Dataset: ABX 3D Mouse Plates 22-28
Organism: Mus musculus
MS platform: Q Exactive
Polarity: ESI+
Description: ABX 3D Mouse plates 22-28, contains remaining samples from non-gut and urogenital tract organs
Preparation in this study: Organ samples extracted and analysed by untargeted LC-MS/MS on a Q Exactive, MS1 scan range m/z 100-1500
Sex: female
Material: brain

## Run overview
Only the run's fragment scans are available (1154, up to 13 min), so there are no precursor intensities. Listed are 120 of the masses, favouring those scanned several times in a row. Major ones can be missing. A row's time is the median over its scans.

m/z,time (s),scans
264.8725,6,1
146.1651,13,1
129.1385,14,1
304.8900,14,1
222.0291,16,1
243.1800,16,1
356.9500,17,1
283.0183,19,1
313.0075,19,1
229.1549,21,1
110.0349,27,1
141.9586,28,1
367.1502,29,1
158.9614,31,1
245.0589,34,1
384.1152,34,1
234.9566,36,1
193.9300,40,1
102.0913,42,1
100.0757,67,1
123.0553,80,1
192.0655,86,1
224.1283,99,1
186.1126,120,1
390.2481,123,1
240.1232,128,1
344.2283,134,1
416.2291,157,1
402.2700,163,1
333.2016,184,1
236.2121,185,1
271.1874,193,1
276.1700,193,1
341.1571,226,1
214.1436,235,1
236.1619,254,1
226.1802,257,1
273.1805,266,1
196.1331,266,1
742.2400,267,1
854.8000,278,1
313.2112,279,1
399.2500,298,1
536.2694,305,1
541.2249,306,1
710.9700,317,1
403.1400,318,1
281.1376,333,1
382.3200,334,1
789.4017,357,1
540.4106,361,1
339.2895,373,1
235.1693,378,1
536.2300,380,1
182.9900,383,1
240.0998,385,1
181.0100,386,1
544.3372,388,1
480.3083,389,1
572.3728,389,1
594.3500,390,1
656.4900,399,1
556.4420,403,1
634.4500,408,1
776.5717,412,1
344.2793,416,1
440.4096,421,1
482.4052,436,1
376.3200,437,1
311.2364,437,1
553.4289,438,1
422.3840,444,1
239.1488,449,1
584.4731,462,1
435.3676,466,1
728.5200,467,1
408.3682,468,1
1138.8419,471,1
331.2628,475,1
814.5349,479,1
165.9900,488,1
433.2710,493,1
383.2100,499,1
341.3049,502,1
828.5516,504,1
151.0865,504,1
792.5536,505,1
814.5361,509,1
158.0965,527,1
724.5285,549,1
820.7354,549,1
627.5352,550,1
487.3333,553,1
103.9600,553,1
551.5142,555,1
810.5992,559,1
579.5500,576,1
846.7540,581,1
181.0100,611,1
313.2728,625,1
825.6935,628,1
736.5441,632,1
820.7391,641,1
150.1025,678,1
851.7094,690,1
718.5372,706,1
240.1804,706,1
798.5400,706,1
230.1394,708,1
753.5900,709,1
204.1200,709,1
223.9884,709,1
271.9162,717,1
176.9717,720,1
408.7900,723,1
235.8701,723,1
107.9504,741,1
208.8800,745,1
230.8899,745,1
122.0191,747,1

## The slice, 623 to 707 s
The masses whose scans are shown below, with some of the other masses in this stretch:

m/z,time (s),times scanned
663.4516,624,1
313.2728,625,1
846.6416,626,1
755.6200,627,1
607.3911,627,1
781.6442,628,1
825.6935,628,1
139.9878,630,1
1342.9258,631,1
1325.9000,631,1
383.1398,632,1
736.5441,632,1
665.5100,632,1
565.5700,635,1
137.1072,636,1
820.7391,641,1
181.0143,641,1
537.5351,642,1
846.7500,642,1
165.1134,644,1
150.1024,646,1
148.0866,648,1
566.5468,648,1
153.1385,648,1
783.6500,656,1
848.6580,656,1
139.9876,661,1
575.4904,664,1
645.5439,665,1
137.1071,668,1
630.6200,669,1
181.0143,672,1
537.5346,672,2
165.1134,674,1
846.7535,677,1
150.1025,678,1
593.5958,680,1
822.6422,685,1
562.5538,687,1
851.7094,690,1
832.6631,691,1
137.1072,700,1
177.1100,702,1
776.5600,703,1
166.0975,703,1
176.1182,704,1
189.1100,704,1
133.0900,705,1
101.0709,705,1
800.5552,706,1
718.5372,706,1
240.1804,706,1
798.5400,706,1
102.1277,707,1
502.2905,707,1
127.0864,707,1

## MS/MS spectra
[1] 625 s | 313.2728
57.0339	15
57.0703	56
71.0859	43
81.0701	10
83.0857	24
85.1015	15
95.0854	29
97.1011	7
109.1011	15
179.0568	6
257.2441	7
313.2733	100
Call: Probably MG 16:0, C19H38O4, as [M+H-H2O]+. Confidence 0.83.
Peak assignments: 313.2733 precursor | 109.1011 C8H13+ | 97.1011 C7H13+ | 95.0854 C7H11+ | 85.1015 C6H13+ | 83.0857 C6H11+ | 81.0701 C6H9+ | 71.0859 C5H11+ | 57.0703 C4H9+ | 57.0339 C3H5O+

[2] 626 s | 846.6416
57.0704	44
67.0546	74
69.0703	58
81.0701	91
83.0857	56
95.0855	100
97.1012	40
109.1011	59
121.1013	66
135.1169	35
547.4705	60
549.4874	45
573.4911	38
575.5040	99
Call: Low-mass fragments fit 135.1169 C10H15+, 121.1013 C9H13+, 109.1011 C8H13+, 97.1012 C7H13+, 95.0855 C7H11+, 83.0857 C6H11+, 81.0701 C6H9+, 69.0703 C5H9+, 67.0546 C5H7+, 57.0704 C4H9+. Formula: undetermined. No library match.

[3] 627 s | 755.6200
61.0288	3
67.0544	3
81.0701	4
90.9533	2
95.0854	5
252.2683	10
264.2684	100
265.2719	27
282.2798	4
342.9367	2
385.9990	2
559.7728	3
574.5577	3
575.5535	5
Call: Tentatively the lipid HexCer 38:2;O2 (C44H83NO8, [M+H]+). The selected precursor is its M+1 isotope peak. Confidence 0.52.

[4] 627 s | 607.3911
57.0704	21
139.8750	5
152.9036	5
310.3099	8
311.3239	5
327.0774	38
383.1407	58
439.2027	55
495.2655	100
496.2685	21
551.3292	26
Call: Likely formula C38H55O4P ([M+H]+, ion C38H56O4P+). Confidence 0.96. Likely class: Organic phosphoric acids and derivatives.
Peak assignments: 551.3292 C34H48O4P+ loss of C4H8 | 495.2655 C30H40O4P+ loss of C8H16 | 439.2027 C26H32O4P+ loss of C12H24 | 383.1407 C22H24O4P+ | 327.0774 C18H16O4P+ | 57.0704 C4H9+
Possible structures for C38H55O4P [M+H]+ (probability): CC(C)(C)c1ccc(OP(=O)(Oc2ccc(C(C)(C)C)cc2C(C)(C)C)Oc2ccc(C(C)(C)C)cc2C(C)(C)C)cc1 (in silico): 0.15 | (2-tert-butylphenyl) bis(2,4-ditert-butylphenyl) phosphate, CC(C)(C)c1ccc(OP(=O)(Oc2ccccc2C(C)(C)C)Oc2ccc(C(C)(C)C)cc2C(C)(C)C)c(C(C)(C)C)c1: 0.14 | other: 0.71

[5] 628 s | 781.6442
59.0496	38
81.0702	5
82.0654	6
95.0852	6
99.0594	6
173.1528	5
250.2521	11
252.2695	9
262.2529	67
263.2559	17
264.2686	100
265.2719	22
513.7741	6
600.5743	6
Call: Low-mass fragments fit 95.0852 C7H11+, 82.0654 C5H8N+, 81.0702 C6H9+, 59.0496 C3H7O+. Formula: undetermined. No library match.

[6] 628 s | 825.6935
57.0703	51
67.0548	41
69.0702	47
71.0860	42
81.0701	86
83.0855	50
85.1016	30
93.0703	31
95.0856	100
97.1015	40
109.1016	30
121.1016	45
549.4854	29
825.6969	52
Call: Ion formula probably C51H94NaO6+. Confidence 0.74.
Peak assignments: 825.6969 precursor | 549.4854 C33H66NaO4+ | 121.1016 C9H13+ | 109.1016 C8H13+ | 97.1015 C7H13+ | 95.0856 C7H11+ | 93.0703 C7H9+ | 85.1016 C6H13+ | 83.0855 C6H11+ | 81.0701 C6H9+ | 71.0860 C5H11+ | 69.0702 C5H9+ | 67.0548 C5H7+ | 57.0703 C4H9+

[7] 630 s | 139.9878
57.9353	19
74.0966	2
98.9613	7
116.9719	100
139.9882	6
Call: Reads as inorganic or metal-containing ion. Confidence 0.80.

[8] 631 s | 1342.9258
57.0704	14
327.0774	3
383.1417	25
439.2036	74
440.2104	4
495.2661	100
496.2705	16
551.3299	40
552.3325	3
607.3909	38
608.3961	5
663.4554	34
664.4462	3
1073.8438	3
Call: Likely Tris(2,4-di-tert-butylphenyl)phosphate, CC(C)(C)c1ccc(OP(=O)(Oc2ccc(C(C)(C)C)cc2C(C)(C)C)Oc2ccc(C(C)(C)C)cc2C(C)(C)C)c(C(C)(C)C)c1 (C42H63O4P, [2M+NH4]+). Confidence 0.77. Likely class: Organic phosphoric acids and derivatives. This ion alone may not settle the call.
Peak assignments: 495.2661 C30H40O4P+ | 439.2036 C26H32O4P+ | 57.0704 C4H9+ from *C(C)(C)C

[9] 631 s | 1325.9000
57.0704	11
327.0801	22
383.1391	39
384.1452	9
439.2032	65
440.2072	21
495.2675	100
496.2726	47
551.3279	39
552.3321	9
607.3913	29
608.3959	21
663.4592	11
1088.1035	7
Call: Appears at about the same time as scan 8, and the two masses fit one molecule, C42H63O4P, as [2M+NH4]+ there and [2M+H]+ here. Likely Tris(2,4-di-tert-butylphenyl)phosphate, CC(C)(C)c1ccc(OP(=O)(Oc2ccc(C(C)(C)C)cc2C(C)(C)C)Oc2ccc(C(C)(C)C)cc2C(C)(C)C)c(C(C)(C)C)c1 (C42H63O4P, [2M+H]+). Confidence 0.77. Likely class: Organic phosphoric acids and derivatives. This ion alone may not settle the call.
Peak assignments: 439.2032 C26H32O4P+ | 383.1391 C15H29O7P2+ | 57.0704 C4H9+ from *C(C)(C)C

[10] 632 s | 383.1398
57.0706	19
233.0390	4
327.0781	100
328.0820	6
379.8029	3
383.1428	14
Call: [M+H]+ of C22H23O4P; a weak lead is (2-tert-butylphenyl) diphenyl phosphate, CC(C)(C)c1ccccc1OP(=O)(Oc1ccccc1)Oc1ccccc1 or something close to it. Confidence 0.51.
Peak assignments: 383.1428 precursor | 327.0781 C18H16O4P+ loss of C4H8 | 57.0706 C4H9+
Possible structures for C22H23O4P [M+H]+ (probability): (2-tert-butylphenyl) diphenyl phosphate, CC(C)(C)c1ccccc1OP(=O)(Oc1ccccc1)Oc1ccccc1: 0.31 | (4-tert-butylphenyl) diphenyl phosphate, CC(C)(C)c1ccc(OP(=O)(Oc2ccccc2)Oc2ccccc2)cc1: 0.22 | other: 0.47

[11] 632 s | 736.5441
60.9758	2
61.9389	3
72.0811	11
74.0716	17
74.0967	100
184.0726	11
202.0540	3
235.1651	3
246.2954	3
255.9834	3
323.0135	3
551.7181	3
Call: Low-mass fragments fit 74.0967 C4H12N+, 74.0716 C2H8N3+, 72.0811 C4H10N+. Formula: undetermined. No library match.

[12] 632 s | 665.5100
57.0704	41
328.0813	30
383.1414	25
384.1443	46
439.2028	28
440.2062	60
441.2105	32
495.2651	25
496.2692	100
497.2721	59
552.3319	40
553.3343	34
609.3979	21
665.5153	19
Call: Ion formula probably C41H70NaO5+. A better scan would help confirm this. Some main peaks are unassigned, so the spectrum may be mixed.

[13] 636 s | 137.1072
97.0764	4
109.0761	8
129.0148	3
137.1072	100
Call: Likely formula C8H12N2 ([M+H]+, ion C8H13N2+). Confidence 0.98.
Peak assignments: 137.1072 precursor | 109.0761 C6H9N2+ loss of C2H4 | 97.0764 C5H9N2+ loss of C3H4
Possible structures for C8H12N2 [M+H]+ (probability): 2-ethyl-3,5-dimethylpyrazine, CCc1ncc(C)nc1C: 0.31 | other: 0.69

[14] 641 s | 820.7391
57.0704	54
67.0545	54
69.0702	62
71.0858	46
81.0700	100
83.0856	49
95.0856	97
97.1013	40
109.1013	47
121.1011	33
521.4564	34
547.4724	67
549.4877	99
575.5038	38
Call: triacylglycerol; TG 48:2; C51H94O6; [M+NH4]+. Only the total of carbons and double bonds is known.
Peak assignments: 575.5038 C37H67O4+ | 549.4877 C35H65O4+ | 547.4724 C35H63O4+ | 521.4564 C33H61O4+ | 121.1011 C9H13+ | 109.1013 C8H13+ | 97.1013 C7H13+ | 95.0856 C7H11+ | 83.0856 C6H11+ | 81.0700 C6H9+ | 71.0858 C5H11+ | 69.0702 C5H9+ | 67.0545 C5H7+ | 57.0704 C4H9+

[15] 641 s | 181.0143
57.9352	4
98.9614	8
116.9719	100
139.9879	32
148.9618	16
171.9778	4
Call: Reads as inorganic or metal-containing ion. Confidence 0.80.

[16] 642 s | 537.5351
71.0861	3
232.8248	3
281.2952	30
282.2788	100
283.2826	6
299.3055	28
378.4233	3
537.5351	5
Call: [M+H]+ of C34H68N2O2; a weak lead is N-[2-(hexadecanoylamino)ethyl]hexadecanamide, CCCCCCCCCCCCCCCC(=O)NCCNC(=O)CCCCCCCCCCCCCCC or something close to it. Confidence 0.68. Likely class: Fatty Acyls.
Peak assignments: 537.5351 precursor | 299.3055 C18H39N2O+ | 282.2788 C18H36NO+ | 281.2952 C18H37N2+

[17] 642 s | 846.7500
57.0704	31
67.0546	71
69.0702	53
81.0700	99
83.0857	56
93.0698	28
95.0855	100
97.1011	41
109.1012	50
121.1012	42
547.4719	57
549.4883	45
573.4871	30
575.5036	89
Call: [M+NH4]+ of TG 50:3, C53H96O6 (rule-based lipid annotation). Sum composition; the individual chains are not resolved.
Peak assignments: 575.5036 C37H67O4+ | 573.4871 C37H65O4+ | 549.4883 C35H65O4+ | 547.4719 C35H63O4+ | 121.1012 C9H13+ | 109.1012 C8H13+ | 97.1011 C7H13+ | 95.0855 C7H11+ | 93.0698 C7H9+ | 83.0857 C6H11+ | 81.0700 C6H9+ | 69.0702 C5H9+ | 67.0546 C5H7+ | 57.0704 C4H9+

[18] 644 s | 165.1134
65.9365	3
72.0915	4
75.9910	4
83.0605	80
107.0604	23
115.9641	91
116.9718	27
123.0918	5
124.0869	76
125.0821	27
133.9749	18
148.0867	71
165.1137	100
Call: Ion formula probably C8H13N4+. Confidence 0.88.
Peak assignments: 165.1137 precursor | 148.0867 C8H10N3+ loss of NH3 | 125.0821 C5H9N4+ loss of C3H4 | 124.0869 C6H10N3+ loss of C2H3N | 123.0918 C7H11N2+ loss of CH2N2 | 107.0604 C6H7N2+ loss of C2H6N2 | 83.0605 C4H7N2+ loss of C4H6N2

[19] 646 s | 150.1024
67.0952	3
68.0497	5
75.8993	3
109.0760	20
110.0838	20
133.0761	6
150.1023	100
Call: The ion is C8H12N3+. Confidence 1.00.
Peak assignments: 150.1023 precursor | 133.0761 C8H9N2+ loss of NH3 | 109.0760 C6H9N2+ loss of C2H3N | 68.0497 C4H6N+ loss of C4H6N2

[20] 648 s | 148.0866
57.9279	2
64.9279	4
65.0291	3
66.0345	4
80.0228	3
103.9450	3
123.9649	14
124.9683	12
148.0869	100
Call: Ion formula probably C8H10N3+. A better scan would help confirm this.

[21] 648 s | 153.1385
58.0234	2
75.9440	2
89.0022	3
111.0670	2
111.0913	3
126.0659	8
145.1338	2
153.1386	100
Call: Ion formula probably C9H17N2+. A better scan would help confirm this.

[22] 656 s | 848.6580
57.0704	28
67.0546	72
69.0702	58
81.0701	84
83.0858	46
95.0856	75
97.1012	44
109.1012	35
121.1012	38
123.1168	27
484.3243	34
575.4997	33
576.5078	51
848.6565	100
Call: Ion formula probably C48H91NNaO9+. A better scan would help confirm this. Confidence 0.71.
Peak assignments: 848.6565 precursor | 575.4997 C35H68NaO4+ | 484.3243 C24H47NNaO7+ | 123.1168 C9H15+ | 121.1012 C9H13+ | 109.1012 C8H13+ | 97.1012 C7H13+ | 95.0856 C7H11+ | 83.0858 C6H11+ | 81.0701 C6H9+ | 69.0702 C5H9+ | 67.0546 C5H7+ | 57.0704 C4H9+

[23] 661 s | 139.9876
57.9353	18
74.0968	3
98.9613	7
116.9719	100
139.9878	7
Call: Reads as inorganic or metal-containing ion. Confidence 0.80.

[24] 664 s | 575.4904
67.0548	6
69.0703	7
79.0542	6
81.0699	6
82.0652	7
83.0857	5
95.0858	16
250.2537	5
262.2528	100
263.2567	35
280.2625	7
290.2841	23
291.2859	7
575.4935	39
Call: Ion formula probably C34H68KN2O2+. This ion alone may not settle the call. Confidence 0.73.
Peak assignments: 575.4935 precursor | 290.2841 C20H36N+ | 280.2625 C18H34NO+ | 262.2528 C18H32N+ | 250.2537 C17H32N+ | 95.0858 C7H11+ | 83.0857 C6H11+ | 82.0652 C5H8N+ | 81.0699 C6H9+ | 79.0542 C6H7+ | 69.0703 C5H9+ | 67.0548 C5H7+

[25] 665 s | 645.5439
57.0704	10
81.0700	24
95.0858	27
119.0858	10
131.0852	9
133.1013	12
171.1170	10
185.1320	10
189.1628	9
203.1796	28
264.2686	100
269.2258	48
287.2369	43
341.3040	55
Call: The ion is C41H73O5+. Confidence 0.92. Likely class: Glycerolipids.
Peak assignments: 341.3040 C21H41O3+ | 287.2369 C20H31O+ | 269.2258 C20H29+ | 203.1796 C15H23+ | 185.1320 C14H17+ | 171.1170 C13H15+ | 133.1013 C10H13+ | 131.0852 C10H11+ | 119.0858 C9H11+ | 95.0858 C7H11+ | 81.0700 C6H9+ | 57.0704 C4H9+

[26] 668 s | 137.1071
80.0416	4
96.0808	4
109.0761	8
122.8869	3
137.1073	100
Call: The ion is C8H13N2+. Confidence 1.00.
Peak assignments: 137.1073 precursor | 109.0761 C6H9N2+ loss of C2H4 | 96.0808 C6H10N+ loss of C2H3N

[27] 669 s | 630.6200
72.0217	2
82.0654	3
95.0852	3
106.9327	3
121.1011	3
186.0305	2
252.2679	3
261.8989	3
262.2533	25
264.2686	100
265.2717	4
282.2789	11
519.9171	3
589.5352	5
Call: [M+H-H2O]+ of Cer 18:1;O2/24:1, C42H81NO3 (rule-based lipid annotation). Double-bond positions are not determined.
Peak assignments: 282.2789 C18H36NO+ | 264.2686 C18H34N+ | 262.2533 C18H32N+

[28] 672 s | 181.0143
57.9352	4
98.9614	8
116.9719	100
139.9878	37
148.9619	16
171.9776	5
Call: Reads as inorganic or metal-containing ion. Confidence 0.80.

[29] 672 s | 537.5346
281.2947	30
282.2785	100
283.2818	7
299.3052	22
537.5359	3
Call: [M+H]+ of C34H68N2O2; a weak lead is N-[2-(hexadecanoylamino)ethyl]hexadecanamide, CCCCCCCCCCCCCCCC(=O)NCCNC(=O)CCCCCCCCCCCCCCC or something close to it. Confidence 0.68. Likely class: Fatty Acyls.
Peak assignments: 537.5359 precursor | 299.3052 C18H39N2O+ | 282.2785 C18H36NO+ | 281.2947 C18H37N2+

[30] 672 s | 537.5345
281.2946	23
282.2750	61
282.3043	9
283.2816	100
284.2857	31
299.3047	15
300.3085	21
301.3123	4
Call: The ion is C34H69N2O2+. A better scan would help confirm this. Some main peaks are unassigned, so the spectrum may be mixed.

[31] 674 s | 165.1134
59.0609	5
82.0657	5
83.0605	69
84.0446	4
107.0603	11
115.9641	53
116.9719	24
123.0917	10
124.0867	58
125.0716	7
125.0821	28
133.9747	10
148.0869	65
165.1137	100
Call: The ion is C8H13N4+. Confidence 1.00.
Peak assignments: 165.1137 precursor | 148.0869 C8H10N3+ loss of NH3 | 125.0821 C5H9N4+ loss of C3H4 | 124.0867 C6H10N3+ loss of C2H3N | 123.0917 C7H11N2+ loss of CH2N2 | 107.0603 C6H7N2+ loss of C2H6N2 | 83.0605 C4H7N2+ loss of C4H6N2 | 82.0657 C5H8N+ loss of C3H5N3 | 59.0609 C2H7N2+ loss of C6H6N2

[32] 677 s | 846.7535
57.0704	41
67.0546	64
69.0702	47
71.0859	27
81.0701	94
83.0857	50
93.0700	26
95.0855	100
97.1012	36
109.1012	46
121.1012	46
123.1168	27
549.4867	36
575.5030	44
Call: [M+NH4]+ of TG 50:3, C53H96O6 (rule-based lipid annotation).
Peak assignments: 575.5030 C37H67O4+ | 549.4867 C35H65O4+ | 123.1168 C9H15+ | 121.1012 C9H13+ | 109.1012 C8H13+ | 97.1012 C7H13+ | 95.0855 C7H11+ | 93.0700 C7H9+ | 83.0857 C6H11+ | 81.0701 C6H9+ | 71.0859 C5H11+ | 69.0702 C5H9+ | 67.0546 C5H7+ | 57.0704 C4H9+

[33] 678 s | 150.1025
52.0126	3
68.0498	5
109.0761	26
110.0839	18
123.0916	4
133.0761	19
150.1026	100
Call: The ion is C8H12N3+. Confidence 1.00.
Peak assignments: 150.1026 precursor | 133.0761 C8H9N2+ loss of NH3 | 123.0916 C7H11N2+ loss of HCN | 109.0761 C6H9N2+ loss of C2H3N | 68.0498 C4H6N+ loss of C4H6N2

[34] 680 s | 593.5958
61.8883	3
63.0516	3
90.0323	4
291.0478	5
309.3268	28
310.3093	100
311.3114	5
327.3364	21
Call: The ion is C38H77N2O2+.

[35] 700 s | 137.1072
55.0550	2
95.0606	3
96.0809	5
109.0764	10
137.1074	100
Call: The ion is C8H13N2+. Confidence 1.00.
Peak assignments: 137.1074 precursor | 109.0764 C6H9N2+ loss of C2H4 | 96.0809 C6H10N+ loss of C2H3N | 95.0606 C5H7N2+ loss of C3H6 | 55.0550 C4H7+ loss of C4H6N2

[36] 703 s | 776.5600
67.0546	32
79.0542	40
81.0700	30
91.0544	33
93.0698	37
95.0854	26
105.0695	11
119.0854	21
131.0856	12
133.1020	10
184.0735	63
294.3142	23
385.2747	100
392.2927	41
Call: The ion is C45H79NO7P+. Confidence 1.00.
Peak assignments: 392.2927 C20H43NO4P+ | 385.2747 C25H37O3+ | 184.0735 C5H15NO4P+ | 133.1020 C10H13+ | 131.0856 C10H11+ | 119.0854 C9H11+ | 105.0695 C8H9+ | 95.0854 C7H11+ | 93.0698 C7H9+ | 91.0544 C7H7+ | 81.0700 C6H9+ | 79.0542 C6H7+ | 67.0546 C5H7+

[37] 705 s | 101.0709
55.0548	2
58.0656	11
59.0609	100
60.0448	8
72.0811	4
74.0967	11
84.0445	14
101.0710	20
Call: Likely formula C4H8N2O ([M+H]+, ion C4H9N2O+). Confidence 0.85. Likely class: Carboxylic acids and derivatives. A better scan would help confirm this.
Peak assignments: 101.0710 precursor | 84.0445 C4H6NO+ loss of NH3 | 60.0448 C2H6NO+ loss of C2H3N | 59.0609 C2H7N2+ loss of C2H2O | 58.0656 C3H8N+ loss of HNCO

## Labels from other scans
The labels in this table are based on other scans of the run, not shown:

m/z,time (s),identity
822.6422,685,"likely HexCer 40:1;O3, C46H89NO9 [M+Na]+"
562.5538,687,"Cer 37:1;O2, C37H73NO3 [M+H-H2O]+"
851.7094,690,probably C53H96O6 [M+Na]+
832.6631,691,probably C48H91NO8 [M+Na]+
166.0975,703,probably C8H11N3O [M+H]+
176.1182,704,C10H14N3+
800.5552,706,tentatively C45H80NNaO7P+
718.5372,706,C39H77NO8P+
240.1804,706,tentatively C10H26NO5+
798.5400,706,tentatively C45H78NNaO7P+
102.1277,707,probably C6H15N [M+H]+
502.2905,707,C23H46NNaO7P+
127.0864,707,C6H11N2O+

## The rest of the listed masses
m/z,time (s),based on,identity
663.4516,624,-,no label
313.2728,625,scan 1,"likely MG 16:0, C19H38O4 [M+H-H2O]+"
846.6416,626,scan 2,no label
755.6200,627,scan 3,perhaps an isotope peak of C44H84NO8+
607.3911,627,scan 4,probably C38H55O4P [M+H]+
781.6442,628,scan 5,no label
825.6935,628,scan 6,tentatively C51H94NaO6+
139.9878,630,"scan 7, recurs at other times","probably an inorganic or metal-containing ion (perhaps background, or a peak's tail)"
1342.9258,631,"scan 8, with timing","probably [2M+NH4]+ of the molecule that gives 1325.9000 (likely Tris(2,4-di-tert-butylphenyl)phosphate), usually a lab contaminant"
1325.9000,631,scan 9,"likely Tris(2,4-di-tert-butylphenyl)phosphate, C42H63O4P [2M+H]+, usually a lab contaminant"
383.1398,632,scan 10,"tentatively (2-tert-butylphenyl) diphenyl phosphate or an isomer, C22H23O4P [M+H]+, usually a lab contaminant"
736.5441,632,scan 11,no label
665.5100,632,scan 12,tentatively C41H70NaO5+ (the spectrum may be mixed)
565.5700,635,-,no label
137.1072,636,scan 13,probably C8H12N2 [M+H]+
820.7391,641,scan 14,"TG 48:2, C51H94O6 [M+NH4]+"
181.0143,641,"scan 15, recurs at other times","probably an inorganic or metal-containing ion (perhaps background, or a peak's tail)"
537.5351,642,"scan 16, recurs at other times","tentatively N-[2-(hexadecanoylamino)ethyl]hexadecanamide or an isomer, C34H68N2O2 [M+H]+, usually a lab contaminant (perhaps background, or a peak's tail)"
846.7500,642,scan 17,"TG 50:3, C53H96O6 [M+NH4]+"
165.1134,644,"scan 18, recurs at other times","tentatively C8H13N4+ (perhaps background, or a peak's tail)"
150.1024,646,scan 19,C8H12N3+
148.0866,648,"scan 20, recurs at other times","tentatively C8H10N3+ (perhaps background, or a peak's tail)"
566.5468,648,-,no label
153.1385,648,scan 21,tentatively C9H17N2+
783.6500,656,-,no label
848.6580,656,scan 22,tentatively C48H91NNaO9+
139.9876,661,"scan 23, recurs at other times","probably an inorganic or metal-containing ion (perhaps background, or a peak's tail)"
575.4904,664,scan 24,tentatively C34H68KN2O2+
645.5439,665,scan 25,C41H73O5+
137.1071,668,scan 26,C8H13N2+
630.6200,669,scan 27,"Cer 18:1;O2/24:1, C42H81NO3 [M+H-H2O]+"
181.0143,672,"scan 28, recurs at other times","probably an inorganic or metal-containing ion (perhaps background, or a peak's tail)"
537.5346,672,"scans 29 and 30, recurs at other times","tentatively N-[2-(hexadecanoylamino)ethyl]hexadecanamide or an isomer, C34H68N2O2 [M+H]+, usually a lab contaminant (perhaps background, or a peak's tail)"
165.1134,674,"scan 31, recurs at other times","C8H13N4+ (perhaps background, or a peak's tail)"
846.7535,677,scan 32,"TG 50:3, C53H96O6 [M+NH4]+"
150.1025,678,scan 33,C8H12N3+
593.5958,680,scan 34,probably C38H77N2O2+
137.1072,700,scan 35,C8H13N2+
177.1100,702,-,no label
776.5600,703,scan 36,C45H79NO7P+
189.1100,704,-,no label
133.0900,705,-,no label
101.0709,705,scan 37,probably C4H8N2O [M+H]+

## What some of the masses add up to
- At 631 s, 2 masses probably come from one molecule, likely Tris(2,4-di-tert-butylphenyl)phosphate (C42H63O4P), usually a lab contaminant: 1325.9000 [2M+H]+ and 1342.9258 [2M+NH4]+.